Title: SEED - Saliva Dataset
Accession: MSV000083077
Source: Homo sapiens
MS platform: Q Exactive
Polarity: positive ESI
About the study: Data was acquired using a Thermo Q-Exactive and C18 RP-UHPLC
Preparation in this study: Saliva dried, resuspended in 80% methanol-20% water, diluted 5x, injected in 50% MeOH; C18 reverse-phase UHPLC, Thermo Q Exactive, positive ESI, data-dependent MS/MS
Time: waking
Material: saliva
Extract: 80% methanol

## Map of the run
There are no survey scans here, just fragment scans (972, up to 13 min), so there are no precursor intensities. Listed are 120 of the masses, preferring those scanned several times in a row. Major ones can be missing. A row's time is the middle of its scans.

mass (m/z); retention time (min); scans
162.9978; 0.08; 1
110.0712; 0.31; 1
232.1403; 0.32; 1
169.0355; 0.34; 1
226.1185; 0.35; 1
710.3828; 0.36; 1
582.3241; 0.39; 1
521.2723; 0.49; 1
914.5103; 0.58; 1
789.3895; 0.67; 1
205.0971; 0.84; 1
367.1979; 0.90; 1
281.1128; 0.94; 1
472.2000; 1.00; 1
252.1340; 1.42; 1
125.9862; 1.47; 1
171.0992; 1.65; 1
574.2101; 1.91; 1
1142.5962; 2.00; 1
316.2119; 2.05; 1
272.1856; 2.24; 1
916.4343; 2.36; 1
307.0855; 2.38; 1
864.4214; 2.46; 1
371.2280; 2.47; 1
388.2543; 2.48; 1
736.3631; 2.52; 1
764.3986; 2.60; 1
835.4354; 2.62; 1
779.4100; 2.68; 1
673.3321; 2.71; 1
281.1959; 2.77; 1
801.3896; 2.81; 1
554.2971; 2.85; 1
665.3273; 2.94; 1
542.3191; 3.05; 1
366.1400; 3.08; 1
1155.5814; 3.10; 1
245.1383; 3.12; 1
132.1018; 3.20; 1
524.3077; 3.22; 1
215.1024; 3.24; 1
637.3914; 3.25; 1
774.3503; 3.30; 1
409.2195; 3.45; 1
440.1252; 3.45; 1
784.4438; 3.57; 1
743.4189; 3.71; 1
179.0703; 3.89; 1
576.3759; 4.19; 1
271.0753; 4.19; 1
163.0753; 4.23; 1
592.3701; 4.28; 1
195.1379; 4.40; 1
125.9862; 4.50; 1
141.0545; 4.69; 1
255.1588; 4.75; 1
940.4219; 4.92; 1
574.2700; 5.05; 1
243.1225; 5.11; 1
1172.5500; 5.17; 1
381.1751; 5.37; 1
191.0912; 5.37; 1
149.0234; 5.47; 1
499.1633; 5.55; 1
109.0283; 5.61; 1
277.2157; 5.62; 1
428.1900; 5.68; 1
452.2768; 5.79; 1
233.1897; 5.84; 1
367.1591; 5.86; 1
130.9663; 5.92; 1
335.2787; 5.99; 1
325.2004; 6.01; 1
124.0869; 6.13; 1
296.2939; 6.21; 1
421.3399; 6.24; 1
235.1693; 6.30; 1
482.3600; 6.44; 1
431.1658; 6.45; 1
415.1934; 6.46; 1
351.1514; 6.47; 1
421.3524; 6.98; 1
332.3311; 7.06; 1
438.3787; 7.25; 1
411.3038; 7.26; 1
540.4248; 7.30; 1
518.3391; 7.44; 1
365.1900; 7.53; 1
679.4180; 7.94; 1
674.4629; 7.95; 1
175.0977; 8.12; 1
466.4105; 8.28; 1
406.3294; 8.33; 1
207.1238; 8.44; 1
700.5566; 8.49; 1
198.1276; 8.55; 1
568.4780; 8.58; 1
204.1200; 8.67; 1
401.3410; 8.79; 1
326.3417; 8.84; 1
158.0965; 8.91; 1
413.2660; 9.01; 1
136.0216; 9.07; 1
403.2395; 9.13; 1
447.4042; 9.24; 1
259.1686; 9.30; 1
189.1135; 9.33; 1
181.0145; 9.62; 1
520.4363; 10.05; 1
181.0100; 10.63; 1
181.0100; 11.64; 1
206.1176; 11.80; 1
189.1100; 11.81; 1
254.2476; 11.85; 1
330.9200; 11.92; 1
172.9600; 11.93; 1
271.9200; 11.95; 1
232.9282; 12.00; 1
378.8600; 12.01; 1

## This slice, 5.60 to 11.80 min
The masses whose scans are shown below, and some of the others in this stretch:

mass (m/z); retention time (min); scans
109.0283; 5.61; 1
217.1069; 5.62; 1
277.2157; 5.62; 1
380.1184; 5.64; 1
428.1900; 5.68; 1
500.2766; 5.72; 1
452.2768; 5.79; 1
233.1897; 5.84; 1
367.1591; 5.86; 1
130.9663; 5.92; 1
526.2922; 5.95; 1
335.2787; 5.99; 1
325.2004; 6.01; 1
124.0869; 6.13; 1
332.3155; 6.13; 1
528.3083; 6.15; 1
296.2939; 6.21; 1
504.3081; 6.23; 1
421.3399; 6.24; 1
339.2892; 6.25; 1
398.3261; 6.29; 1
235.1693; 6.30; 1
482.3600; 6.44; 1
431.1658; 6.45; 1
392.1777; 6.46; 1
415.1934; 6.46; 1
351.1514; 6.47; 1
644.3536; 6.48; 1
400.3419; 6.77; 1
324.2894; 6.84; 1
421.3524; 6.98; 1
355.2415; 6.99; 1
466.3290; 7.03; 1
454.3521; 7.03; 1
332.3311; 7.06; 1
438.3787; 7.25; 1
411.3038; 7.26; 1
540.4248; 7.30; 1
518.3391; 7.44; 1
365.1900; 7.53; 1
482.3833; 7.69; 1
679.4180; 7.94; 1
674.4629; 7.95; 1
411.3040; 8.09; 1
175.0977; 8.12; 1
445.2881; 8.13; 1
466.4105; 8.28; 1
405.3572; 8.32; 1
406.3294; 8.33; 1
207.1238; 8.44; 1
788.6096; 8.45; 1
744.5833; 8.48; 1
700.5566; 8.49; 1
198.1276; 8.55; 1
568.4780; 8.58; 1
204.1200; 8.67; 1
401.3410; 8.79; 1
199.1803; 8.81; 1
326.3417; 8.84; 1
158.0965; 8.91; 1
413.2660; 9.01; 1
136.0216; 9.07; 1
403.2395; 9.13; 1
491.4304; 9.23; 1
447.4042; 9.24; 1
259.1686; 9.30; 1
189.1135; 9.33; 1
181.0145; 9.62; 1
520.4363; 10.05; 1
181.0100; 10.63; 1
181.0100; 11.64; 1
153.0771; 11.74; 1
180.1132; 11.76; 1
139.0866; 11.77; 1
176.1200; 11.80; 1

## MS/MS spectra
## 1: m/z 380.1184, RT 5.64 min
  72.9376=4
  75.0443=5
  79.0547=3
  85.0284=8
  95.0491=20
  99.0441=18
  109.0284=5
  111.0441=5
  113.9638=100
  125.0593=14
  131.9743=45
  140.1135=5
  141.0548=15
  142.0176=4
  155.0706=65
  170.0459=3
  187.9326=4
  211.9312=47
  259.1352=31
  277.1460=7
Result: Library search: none. No confident formula. Small ions: 155.0706 C8H11O3+, 141.0548 C7H9O3+, 111.0441 C6H7O2+, 99.0441 C5H7O2+, 95.0491 C6H7O+, 85.0284 C4H5O2+, 75.0443 C3H7O2+.

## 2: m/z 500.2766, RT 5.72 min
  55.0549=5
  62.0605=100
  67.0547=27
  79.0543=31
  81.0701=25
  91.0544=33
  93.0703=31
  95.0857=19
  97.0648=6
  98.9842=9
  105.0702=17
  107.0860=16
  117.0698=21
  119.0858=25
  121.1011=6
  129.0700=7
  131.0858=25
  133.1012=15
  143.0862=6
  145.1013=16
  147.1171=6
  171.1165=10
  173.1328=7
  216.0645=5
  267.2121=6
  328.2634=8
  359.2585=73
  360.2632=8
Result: lysophosphatidylethanolamine; LPE 20:5; C25H42NO7P; [M+H]+.
Peak formulas, by exact mass:
359.2585 C23H35O3+
328.2634 C22H34NO+
173.1328 C13H17+
171.1165 C13H15+
147.1171 C11H15+
145.1013 C11H13+
143.0862 C11H11+
133.1012 C10H13+
131.0858 C10H11+
129.0700 C10H9+
121.1011 C9H13+
119.0858 C9H11+
117.0698 C9H9+
107.0860 C8H11+
105.0702 C8H9+
98.9842 H4O4P+
97.0648 C6H9O+
95.0857 C7H11+
93.0703 C7H9+
91.0544 C7H7+
81.0701 C6H9+
79.0543 C6H7+
67.0547 C5H7+
62.0605 C2H8NO+
55.0549 C4H7+

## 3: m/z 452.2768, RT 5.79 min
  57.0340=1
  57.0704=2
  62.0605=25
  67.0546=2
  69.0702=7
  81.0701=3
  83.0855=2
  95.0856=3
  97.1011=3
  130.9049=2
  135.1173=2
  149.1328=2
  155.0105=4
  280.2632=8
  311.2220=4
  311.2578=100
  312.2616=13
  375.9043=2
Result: [M+H]+ of LPE 16:1, C21H42NO7P (rule-based lipid annotation).
Peak formulas, by exact mass:
311.2578 C19H35O3+
280.2632 C18H34NO+
155.0105 C3H8O5P+
69.0702 C5H9+
62.0605 C2H8NO+

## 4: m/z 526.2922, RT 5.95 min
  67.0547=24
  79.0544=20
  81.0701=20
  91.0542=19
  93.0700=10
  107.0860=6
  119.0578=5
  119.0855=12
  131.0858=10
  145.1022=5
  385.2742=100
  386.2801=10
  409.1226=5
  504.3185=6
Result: LPE 22:6, C27H44NO7P, [M+H]+; lysophosphatidylethanolamine by its class-specific fragments.
Peak formulas, by exact mass:
385.2742 C25H37O3+
145.1022 C11H13+
131.0858 C10H11+
119.0855 C9H11+
107.0860 C8H11+
93.0700 C7H9+
91.0542 C7H7+
81.0701 C6H9+
79.0544 C6H7+
67.0547 C5H7+

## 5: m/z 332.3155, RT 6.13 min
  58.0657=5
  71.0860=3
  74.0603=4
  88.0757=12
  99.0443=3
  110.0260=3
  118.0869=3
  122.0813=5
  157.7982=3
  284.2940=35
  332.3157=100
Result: Ion formula C19H42NO3+; adduct and structure open. Likely class: Organonitrogen compounds.
Peak formulas, by exact mass:
332.3157 C19H42NO3+ (precursor)
284.2940 C18H38NO+ (CH4O2 lost)
122.0813 C4H12NO3+
118.0869 C5H12NO2+
99.0443 C5H7O2+
88.0757 C4H10NO+
74.0603 C3H8NO+
71.0860 C5H11+
58.0657 C3H8N+
Candidates for C19H42NO3 [M]+, with the chance of each:
CCCCCCCCCCCCCCC[N+](O)(CCO)CCO (in silico), p=0.14
none of these, p=0.86

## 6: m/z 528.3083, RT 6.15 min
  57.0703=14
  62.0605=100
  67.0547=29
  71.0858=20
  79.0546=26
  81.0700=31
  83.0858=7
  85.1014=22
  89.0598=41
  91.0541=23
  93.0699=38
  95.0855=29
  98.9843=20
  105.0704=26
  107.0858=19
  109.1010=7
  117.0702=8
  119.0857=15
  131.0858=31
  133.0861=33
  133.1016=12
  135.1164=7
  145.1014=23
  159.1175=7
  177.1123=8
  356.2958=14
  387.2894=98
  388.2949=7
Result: Fragments are those of a lysophosphatidylethanolamine. Mass fits LPE 22:5, C27H46NO7P, as [M+H]+.
Peak formulas, by exact mass:
387.2894 C25H39O3+
356.2958 C24H38NO+
159.1175 C12H15+
145.1014 C11H13+
135.1164 C10H15+
133.1016 C10H13+
131.0858 C10H11+
119.0857 C9H11+
117.0702 C9H9+
109.1010 C8H13+
107.0858 C8H11+
105.0704 C8H9+
98.9843 H4O4P+
95.0855 C7H11+
93.0699 C7H9+
91.0541 C7H7+
85.1014 C6H13+
83.0858 C6H11+
81.0700 C6H9+
79.0546 C6H7+
71.0858 C5H11+
67.0547 C5H7+
62.0605 C2H8NO+
57.0703 C4H9+

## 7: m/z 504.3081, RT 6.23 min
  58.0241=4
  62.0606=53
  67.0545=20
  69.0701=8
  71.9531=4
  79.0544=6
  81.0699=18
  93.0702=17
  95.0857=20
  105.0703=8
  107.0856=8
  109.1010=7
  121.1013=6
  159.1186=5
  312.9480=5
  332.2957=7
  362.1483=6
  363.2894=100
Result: Lipid: LPE 20:3 (C25H46NO7P, [M+H]+).
Peak formulas, by exact mass:
363.2894 C23H39O3+
332.2957 C22H38NO+
121.1013 C9H13+
109.1010 C8H13+
107.0856 C8H11+
105.0703 C8H9+
95.0857 C7H11+
93.0702 C7H9+
81.0699 C6H9+
79.0544 C6H7+
69.0701 C5H9+
67.0545 C5H7+
62.0606 C2H8NO+

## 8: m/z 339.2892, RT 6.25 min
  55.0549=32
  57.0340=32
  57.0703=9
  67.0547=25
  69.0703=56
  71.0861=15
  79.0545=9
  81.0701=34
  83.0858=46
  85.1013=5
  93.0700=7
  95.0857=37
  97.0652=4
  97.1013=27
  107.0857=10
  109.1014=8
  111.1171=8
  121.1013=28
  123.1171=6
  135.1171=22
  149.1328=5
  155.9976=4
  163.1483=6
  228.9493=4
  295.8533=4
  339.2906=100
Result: Ion formula C21H39O3+; adduct and structure open.
Peak formulas, by exact mass:
339.2906 C21H39O3+ (precursor)
163.1483 C12H19+
149.1328 C11H17+
135.1171 C10H15+
123.1171 C9H15+
121.1013 C9H13+
111.1171 C8H15+
109.1014 C8H13+
107.0857 C8H11+
97.1013 C7H13+
97.0652 C6H9O+
95.0857 C7H11+
93.0700 C7H9+
85.1013 C6H13+
83.0858 C6H11+
81.0701 C6H9+
79.0545 C6H7+
71.0861 C5H11+
69.0703 C5H9+
67.0547 C5H7+
57.0703 C4H9+
57.0340 C3H5O+
55.0549 C4H7+

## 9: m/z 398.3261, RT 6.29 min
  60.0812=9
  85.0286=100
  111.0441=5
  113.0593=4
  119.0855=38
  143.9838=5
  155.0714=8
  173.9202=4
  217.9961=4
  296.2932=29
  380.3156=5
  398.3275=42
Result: Ion formula C23H44NO4+; adduct and structure open.
Peak formulas, by exact mass:
398.3275 C23H44NO4+ (precursor)
380.3156 C23H42NO3+ (H2O lost)
119.0855 C9H11+
113.0593 C6H9O2+
111.0441 C6H7O2+
85.0286 C4H5O2+
60.0812 C3H10N+

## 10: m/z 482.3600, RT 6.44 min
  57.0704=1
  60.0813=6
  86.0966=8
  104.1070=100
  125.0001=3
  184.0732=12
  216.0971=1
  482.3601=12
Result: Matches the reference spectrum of LPC O-16:0: C24H52NO6P, ion [M+H]+. The spectrum gives chain length, not branching or attachment site.
Peak formulas, by exact mass:
482.3601 C24H53NO6P+ (precursor)
184.0732 C5H15NO4P+
125.0001 C2H6O4P+
104.1070 C5H14NO+
86.0966 C5H12N+
60.0813 C3H10N+
57.0704 C4H9+

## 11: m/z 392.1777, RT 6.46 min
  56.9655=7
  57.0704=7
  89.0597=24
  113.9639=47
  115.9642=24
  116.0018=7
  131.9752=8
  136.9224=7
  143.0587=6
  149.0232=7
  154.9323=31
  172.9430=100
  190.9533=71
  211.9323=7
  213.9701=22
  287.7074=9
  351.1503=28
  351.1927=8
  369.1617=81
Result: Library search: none. No confident formula. Small ions: 89.0597 C4H9O2+, 57.0704 C4H9+.

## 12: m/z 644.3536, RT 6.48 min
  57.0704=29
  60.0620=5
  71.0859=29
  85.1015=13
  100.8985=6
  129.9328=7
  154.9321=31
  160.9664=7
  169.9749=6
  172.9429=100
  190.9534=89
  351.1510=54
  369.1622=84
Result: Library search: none. No confident formula. Small ions: 85.1015 C6H13+, 71.0859 C5H11+, 57.0704 C4H9+.

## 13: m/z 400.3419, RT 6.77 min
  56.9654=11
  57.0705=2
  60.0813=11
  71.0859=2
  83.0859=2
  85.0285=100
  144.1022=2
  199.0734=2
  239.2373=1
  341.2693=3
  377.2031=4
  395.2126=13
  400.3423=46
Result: Ion formula C23H46NO4+; adduct and structure open.
Peak formulas, by exact mass:
400.3423 C23H46NO4+ (precursor)
85.0285 C4H5O2+
60.0813 C3H10N+

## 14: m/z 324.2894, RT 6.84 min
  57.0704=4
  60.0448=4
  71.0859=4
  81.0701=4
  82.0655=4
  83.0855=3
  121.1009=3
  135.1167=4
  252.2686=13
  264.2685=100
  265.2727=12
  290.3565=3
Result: Ion formula C20H38NO2+; adduct and structure open.
Peak formulas, by exact mass:
264.2685 C18H34N+ (C2H4O2 lost)
252.2686 C17H34N+ (C3H4O2 lost)
82.0655 C5H8N+
71.0859 C5H11+
57.0704 C4H9+

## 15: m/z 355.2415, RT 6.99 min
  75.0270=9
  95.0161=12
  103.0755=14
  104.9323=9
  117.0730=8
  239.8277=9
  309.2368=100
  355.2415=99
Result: Level 4: C19H34N2O2S | [M+H]+.
Peak formulas, by exact mass:
355.2415 C19H35N2O2S+ (precursor)
309.2368 C18H33N2S+ (CH2O2 lost)
117.0730 C6H13S+
103.0755 C5H11O2+
95.0161 C2H7O2S+
75.0270 C3H7S+

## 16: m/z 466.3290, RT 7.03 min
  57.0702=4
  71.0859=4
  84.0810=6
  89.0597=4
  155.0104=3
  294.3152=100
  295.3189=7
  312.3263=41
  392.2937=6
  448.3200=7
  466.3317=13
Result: Likely formula C23H48NO6P ([M+H]+, ion C23H49NO6P+).
Peak formulas, by exact mass:
466.3317 C23H49NO6P+ (precursor)
448.3200 C23H47NO5P+ (H2O lost)
392.2937 C20H43NO4P+ (C3H6O2 lost)
312.3263 C20H42NO+
294.3152 C20H40N+
84.0810 C5H10N+
71.0859 C5H11+

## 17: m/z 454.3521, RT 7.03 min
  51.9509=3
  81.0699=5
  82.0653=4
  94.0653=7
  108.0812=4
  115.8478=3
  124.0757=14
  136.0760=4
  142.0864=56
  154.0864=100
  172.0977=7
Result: Precursor ion composition C26H48NO5+; no structure assigned.
Peak formulas, by exact mass:
172.0977 C8H14NO3+
154.0864 C8H12NO2+
142.0864 C7H12NO2+
136.0760 C8H10NO+
124.0757 C7H10NO+
108.0812 C7H10N+
94.0653 C6H8N+
81.0699 C6H9+

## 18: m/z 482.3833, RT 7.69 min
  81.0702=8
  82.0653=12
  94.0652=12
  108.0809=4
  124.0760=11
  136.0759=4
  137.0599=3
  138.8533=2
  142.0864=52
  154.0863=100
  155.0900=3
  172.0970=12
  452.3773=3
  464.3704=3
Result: C28H52NO5+ fits the precursor's mass; [M+H]+ of C28H51NO5. Structure not assigned.
Peak formulas, by exact mass:
172.0970 C8H14NO3+
154.0863 C8H12NO2+
142.0864 C7H12NO2+
124.0760 C7H10NO+
94.0652 C6H8N+
82.0653 C5H8N+
81.0702 C6H9+

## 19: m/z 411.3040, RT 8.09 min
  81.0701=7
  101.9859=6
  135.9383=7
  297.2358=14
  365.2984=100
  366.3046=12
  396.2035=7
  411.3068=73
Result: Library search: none. Formula candidates: C23H43N2O2S+ 0.12. Mass differences fit CH2O2 to 365.2984. Small ions: 81.0701 C6H9+.

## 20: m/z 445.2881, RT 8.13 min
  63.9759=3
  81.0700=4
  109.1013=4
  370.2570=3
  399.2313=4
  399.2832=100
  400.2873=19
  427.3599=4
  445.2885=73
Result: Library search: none. Formula candidates: C26H41N2O2S+ 0.34. Mass differences fit CH2O2 to 399.2832.

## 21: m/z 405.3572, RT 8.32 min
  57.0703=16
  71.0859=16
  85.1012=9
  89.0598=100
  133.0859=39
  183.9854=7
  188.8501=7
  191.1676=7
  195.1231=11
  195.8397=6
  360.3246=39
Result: Likely formula C23H48O5 ([M+H]+, ion C23H49O5+).
Peak formulas, by exact mass:
195.1231 C8H19O5+
85.1012 C6H13+
71.0859 C5H11+
57.0703 C4H9+

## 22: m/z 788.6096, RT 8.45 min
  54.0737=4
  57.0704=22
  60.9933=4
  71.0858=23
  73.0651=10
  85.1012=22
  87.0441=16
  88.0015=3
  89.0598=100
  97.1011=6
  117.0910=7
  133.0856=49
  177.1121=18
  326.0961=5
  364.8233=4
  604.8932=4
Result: Likely formula C40H82O13 ([M+NH4]+, ion C40H86NO13+). Likely class: Organooxygen compounds.
Peak formulas, by exact mass:
177.1121 C8H17O4+
133.0856 C6H13O3+
117.0910 C6H13O2+
97.1011 C7H13+
89.0598 C4H9O2+
87.0441 C4H7O2+
85.1012 C6H13+
73.0651 C4H9O+
71.0858 C5H11+
57.0704 C4H9+
Candidates for C40H82O13 [M+NH4]+, with the chance of each:
CCCCCCCCCCCCCCCCOCCOCCOCCOCCOCCOCCOCCOCCOCCOCCOCCOCCO, p=0.48
CCCCCCCCCCCCC(CC)COCCOCCOCCOCCOCCOCCOCCOCCOCCOCCOCCOCCO, p=0.03
none of these, p=0.49

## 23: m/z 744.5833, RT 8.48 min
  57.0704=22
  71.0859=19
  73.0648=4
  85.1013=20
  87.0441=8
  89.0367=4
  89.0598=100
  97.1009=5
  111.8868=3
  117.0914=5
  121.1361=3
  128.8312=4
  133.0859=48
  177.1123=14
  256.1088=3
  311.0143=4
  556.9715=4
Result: Likely formula C38H78O12 ([M+NH4]+, ion C38H82NO12+).
Peak formulas, by exact mass:
177.1123 C8H17O4+
133.0859 C6H13O3+
117.0914 C6H13O2+
97.1009 C7H13+
89.0598 C4H9O2+
87.0441 C4H7O2+
85.1013 C6H13+
73.0648 C4H9O+
71.0859 C5H11+
57.0704 C4H9+
Candidates for C38H78O12 [M+NH4]+, with the chance of each:
CCCCCCCCCCCCCCCCOCCOCCOCCOCCOCCOCCOCCOCCOCCOCCOCCO, p=0.44
none of these, p=0.56

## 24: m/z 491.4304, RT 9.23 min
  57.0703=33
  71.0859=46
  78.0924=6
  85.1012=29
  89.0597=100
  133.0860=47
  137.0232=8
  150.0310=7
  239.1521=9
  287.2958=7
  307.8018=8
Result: Likely formula C28H58O6 ([M+H]+, ion C28H59O6+).
Peak formulas, by exact mass:
85.1012 C6H13+
71.0859 C5H11+
57.0703 C4H9+

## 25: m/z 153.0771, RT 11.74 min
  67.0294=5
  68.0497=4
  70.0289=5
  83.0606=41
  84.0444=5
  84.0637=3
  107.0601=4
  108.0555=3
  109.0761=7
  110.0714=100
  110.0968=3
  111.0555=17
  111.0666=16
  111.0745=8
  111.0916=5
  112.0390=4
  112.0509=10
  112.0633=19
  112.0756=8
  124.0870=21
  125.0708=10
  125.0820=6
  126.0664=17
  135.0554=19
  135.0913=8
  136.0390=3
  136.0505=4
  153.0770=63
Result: Ion formula C6H9N4O+; adduct and structure open.
Peak formulas, by exact mass:
153.0770 C6H9N4O+ (precursor)
126.0664 C5H8N3O+ (HCN lost)
125.0820 C5H9N4+ (CO lost)
112.0509 C4H6N3O+ (C2H3N lost)
111.0666 C4H7N4+ (C2H2O lost)
111.0555 C5H7N2O+ (CH2N2 lost)
110.0714 C5H8N3+ (HNCO lost)
84.0444 C4H6NO+ (C2H3N3 lost)
83.0606 C4H7N2+ (C2H2N2O lost)
70.0289 C3H4NO+ (C3H5N3 lost)
68.0497 C4H6N+ (C2H3N3O lost)
67.0294 C3H3N2+ (C3H6N2O lost)

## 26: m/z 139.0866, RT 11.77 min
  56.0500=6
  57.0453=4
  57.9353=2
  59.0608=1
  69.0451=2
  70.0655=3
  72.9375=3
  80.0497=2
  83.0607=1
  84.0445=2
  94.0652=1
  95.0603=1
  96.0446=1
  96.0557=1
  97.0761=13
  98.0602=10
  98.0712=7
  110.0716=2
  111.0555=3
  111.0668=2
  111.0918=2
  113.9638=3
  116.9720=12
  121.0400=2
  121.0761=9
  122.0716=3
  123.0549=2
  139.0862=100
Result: Ion formula C7H11N2O+; adduct and structure open.
Peak formulas, by exact mass:
139.0862 C7H11N2O+ (precursor)
123.0549 C6H7N2O+ (CH4 lost)
121.0761 C7H9N2+ (H2O lost)
111.0918 C6H11N2+ (CO lost)
111.0555 C5H7N2O+ (C2H4 lost)
98.0602 C5H8NO+ (C2H3N lost)
97.0761 C5H9N2+ (C2H2O lost)
96.0446 C5H6NO+ (C2H5N lost)
95.0603 C5H7N2+ (C2H4O lost)
94.0652 C6H8N+ (CH3NO lost)
84.0445 C4H6NO+ (C3H5N lost)
83.0607 C4H7N2+ (C3H4O lost)
80.0497 C5H6N+ (C2H5NO lost)
70.0655 C4H8N+ (C3H3NO lost)
69.0451 C3H5N2+ (C4H6O lost)
59.0608 C2H7N2+ (C5H4O lost)
57.0453 C2H5N2+ (C5H6O lost)
56.0500 C3H6N+ (C4H5NO lost)

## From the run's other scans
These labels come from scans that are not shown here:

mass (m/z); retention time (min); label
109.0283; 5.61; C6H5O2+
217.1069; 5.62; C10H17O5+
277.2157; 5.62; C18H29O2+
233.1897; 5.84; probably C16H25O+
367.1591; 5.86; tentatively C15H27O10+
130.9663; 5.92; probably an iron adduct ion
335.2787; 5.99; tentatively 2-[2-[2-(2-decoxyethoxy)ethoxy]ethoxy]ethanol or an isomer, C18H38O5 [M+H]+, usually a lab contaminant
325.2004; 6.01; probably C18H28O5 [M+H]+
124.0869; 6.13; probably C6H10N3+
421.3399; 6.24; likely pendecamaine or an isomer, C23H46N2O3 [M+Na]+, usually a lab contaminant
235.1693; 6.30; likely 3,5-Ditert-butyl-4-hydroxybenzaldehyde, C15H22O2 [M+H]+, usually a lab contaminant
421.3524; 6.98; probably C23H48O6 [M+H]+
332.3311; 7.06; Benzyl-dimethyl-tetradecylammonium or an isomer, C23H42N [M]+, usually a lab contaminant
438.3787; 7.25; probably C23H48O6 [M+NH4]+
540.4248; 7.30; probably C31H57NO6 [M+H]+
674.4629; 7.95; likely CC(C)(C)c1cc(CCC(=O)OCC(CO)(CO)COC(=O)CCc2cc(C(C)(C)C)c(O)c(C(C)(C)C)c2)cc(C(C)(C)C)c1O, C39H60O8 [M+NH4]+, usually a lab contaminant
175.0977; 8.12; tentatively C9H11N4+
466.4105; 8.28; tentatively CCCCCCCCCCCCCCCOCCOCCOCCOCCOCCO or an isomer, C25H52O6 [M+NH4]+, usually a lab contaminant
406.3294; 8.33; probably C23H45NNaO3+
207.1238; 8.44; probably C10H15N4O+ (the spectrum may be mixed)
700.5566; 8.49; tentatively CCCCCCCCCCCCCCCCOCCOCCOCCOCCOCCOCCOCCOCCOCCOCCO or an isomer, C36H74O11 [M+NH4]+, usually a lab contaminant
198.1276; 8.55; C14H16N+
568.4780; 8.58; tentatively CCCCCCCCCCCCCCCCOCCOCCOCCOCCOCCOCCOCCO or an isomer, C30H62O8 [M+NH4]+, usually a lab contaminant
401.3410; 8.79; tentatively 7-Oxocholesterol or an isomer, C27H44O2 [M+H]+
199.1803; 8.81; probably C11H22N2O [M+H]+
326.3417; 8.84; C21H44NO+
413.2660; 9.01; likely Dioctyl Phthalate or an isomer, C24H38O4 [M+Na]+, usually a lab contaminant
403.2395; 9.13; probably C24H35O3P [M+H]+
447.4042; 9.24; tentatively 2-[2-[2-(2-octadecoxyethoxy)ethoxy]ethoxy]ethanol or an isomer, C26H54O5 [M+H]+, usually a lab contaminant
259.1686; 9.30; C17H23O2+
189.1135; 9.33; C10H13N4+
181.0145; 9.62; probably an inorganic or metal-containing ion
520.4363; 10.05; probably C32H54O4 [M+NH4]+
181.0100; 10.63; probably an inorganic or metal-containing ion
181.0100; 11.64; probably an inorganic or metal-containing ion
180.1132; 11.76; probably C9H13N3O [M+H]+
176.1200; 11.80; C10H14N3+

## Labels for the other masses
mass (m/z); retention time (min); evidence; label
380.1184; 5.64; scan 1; unlabelled
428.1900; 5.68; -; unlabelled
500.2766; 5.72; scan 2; LPE 20:5, C25H42NO7P [M+H]+
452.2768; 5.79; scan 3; LPE 16:1, C21H42NO7P [M+H]+
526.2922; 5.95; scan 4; LPE 22:6, C27H44NO7P [M+H]+
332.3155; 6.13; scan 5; C19H42NO3+
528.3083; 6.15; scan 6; LPE 22:5, C27H46NO7P [M+H]+
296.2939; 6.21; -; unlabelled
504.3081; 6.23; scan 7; LPE 20:3, C25H46NO7P [M+H]+
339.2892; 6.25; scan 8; C21H39O3+
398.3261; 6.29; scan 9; C23H44NO4+
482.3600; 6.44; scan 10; putatively LPC O-16:0, C24H52NO6P [M+H]+
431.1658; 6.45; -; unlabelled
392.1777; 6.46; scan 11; unlabelled
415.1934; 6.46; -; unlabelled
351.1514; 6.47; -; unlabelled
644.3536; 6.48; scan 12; unlabelled
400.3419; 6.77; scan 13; C23H46NO4+
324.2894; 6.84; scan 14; C20H38NO2+
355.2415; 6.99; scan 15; probably C19H34N2O2S [M+H]+
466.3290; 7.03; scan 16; probably C23H48NO6P [M+H]+
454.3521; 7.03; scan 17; C26H48NO5+
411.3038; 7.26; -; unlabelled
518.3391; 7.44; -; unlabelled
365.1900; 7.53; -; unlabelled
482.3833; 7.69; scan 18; probably C28H51NO5 [M+H]+
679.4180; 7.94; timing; probably [M+Na]+ of the molecule that gives 674.4629 (C39H60O8), usually a lab contaminant
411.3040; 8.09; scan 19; unlabelled
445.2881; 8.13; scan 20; unlabelled
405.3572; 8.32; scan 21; probably C23H48O5 [M+H]+
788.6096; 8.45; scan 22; probably C40H82O13 [M+NH4]+, in a PEG-type series, so probably a contaminant
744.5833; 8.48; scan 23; probably C38H78O12 [M+NH4]+, in a PEG-type series, so probably a contaminant
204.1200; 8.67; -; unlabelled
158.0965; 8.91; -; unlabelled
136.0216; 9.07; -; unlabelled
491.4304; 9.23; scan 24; probably C28H58O6 [M+H]+
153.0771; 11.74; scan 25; C6H9N4O+
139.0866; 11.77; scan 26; C7H11N2O+

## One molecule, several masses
- At 7.95 min, 2 masses probably come from one molecule, likely CC(C)(C)c1cc(CCC(=O)OCC(CO)(CO)COC(=O)CCc2cc(C(C)(C)C)c(O)c(C(C)(C)C)c2)cc(C(C)(C)C)c1O (C39H60O8), usually a lab contaminant: 674.4629 [M+NH4]+ and 679.4180 [M+Na]+.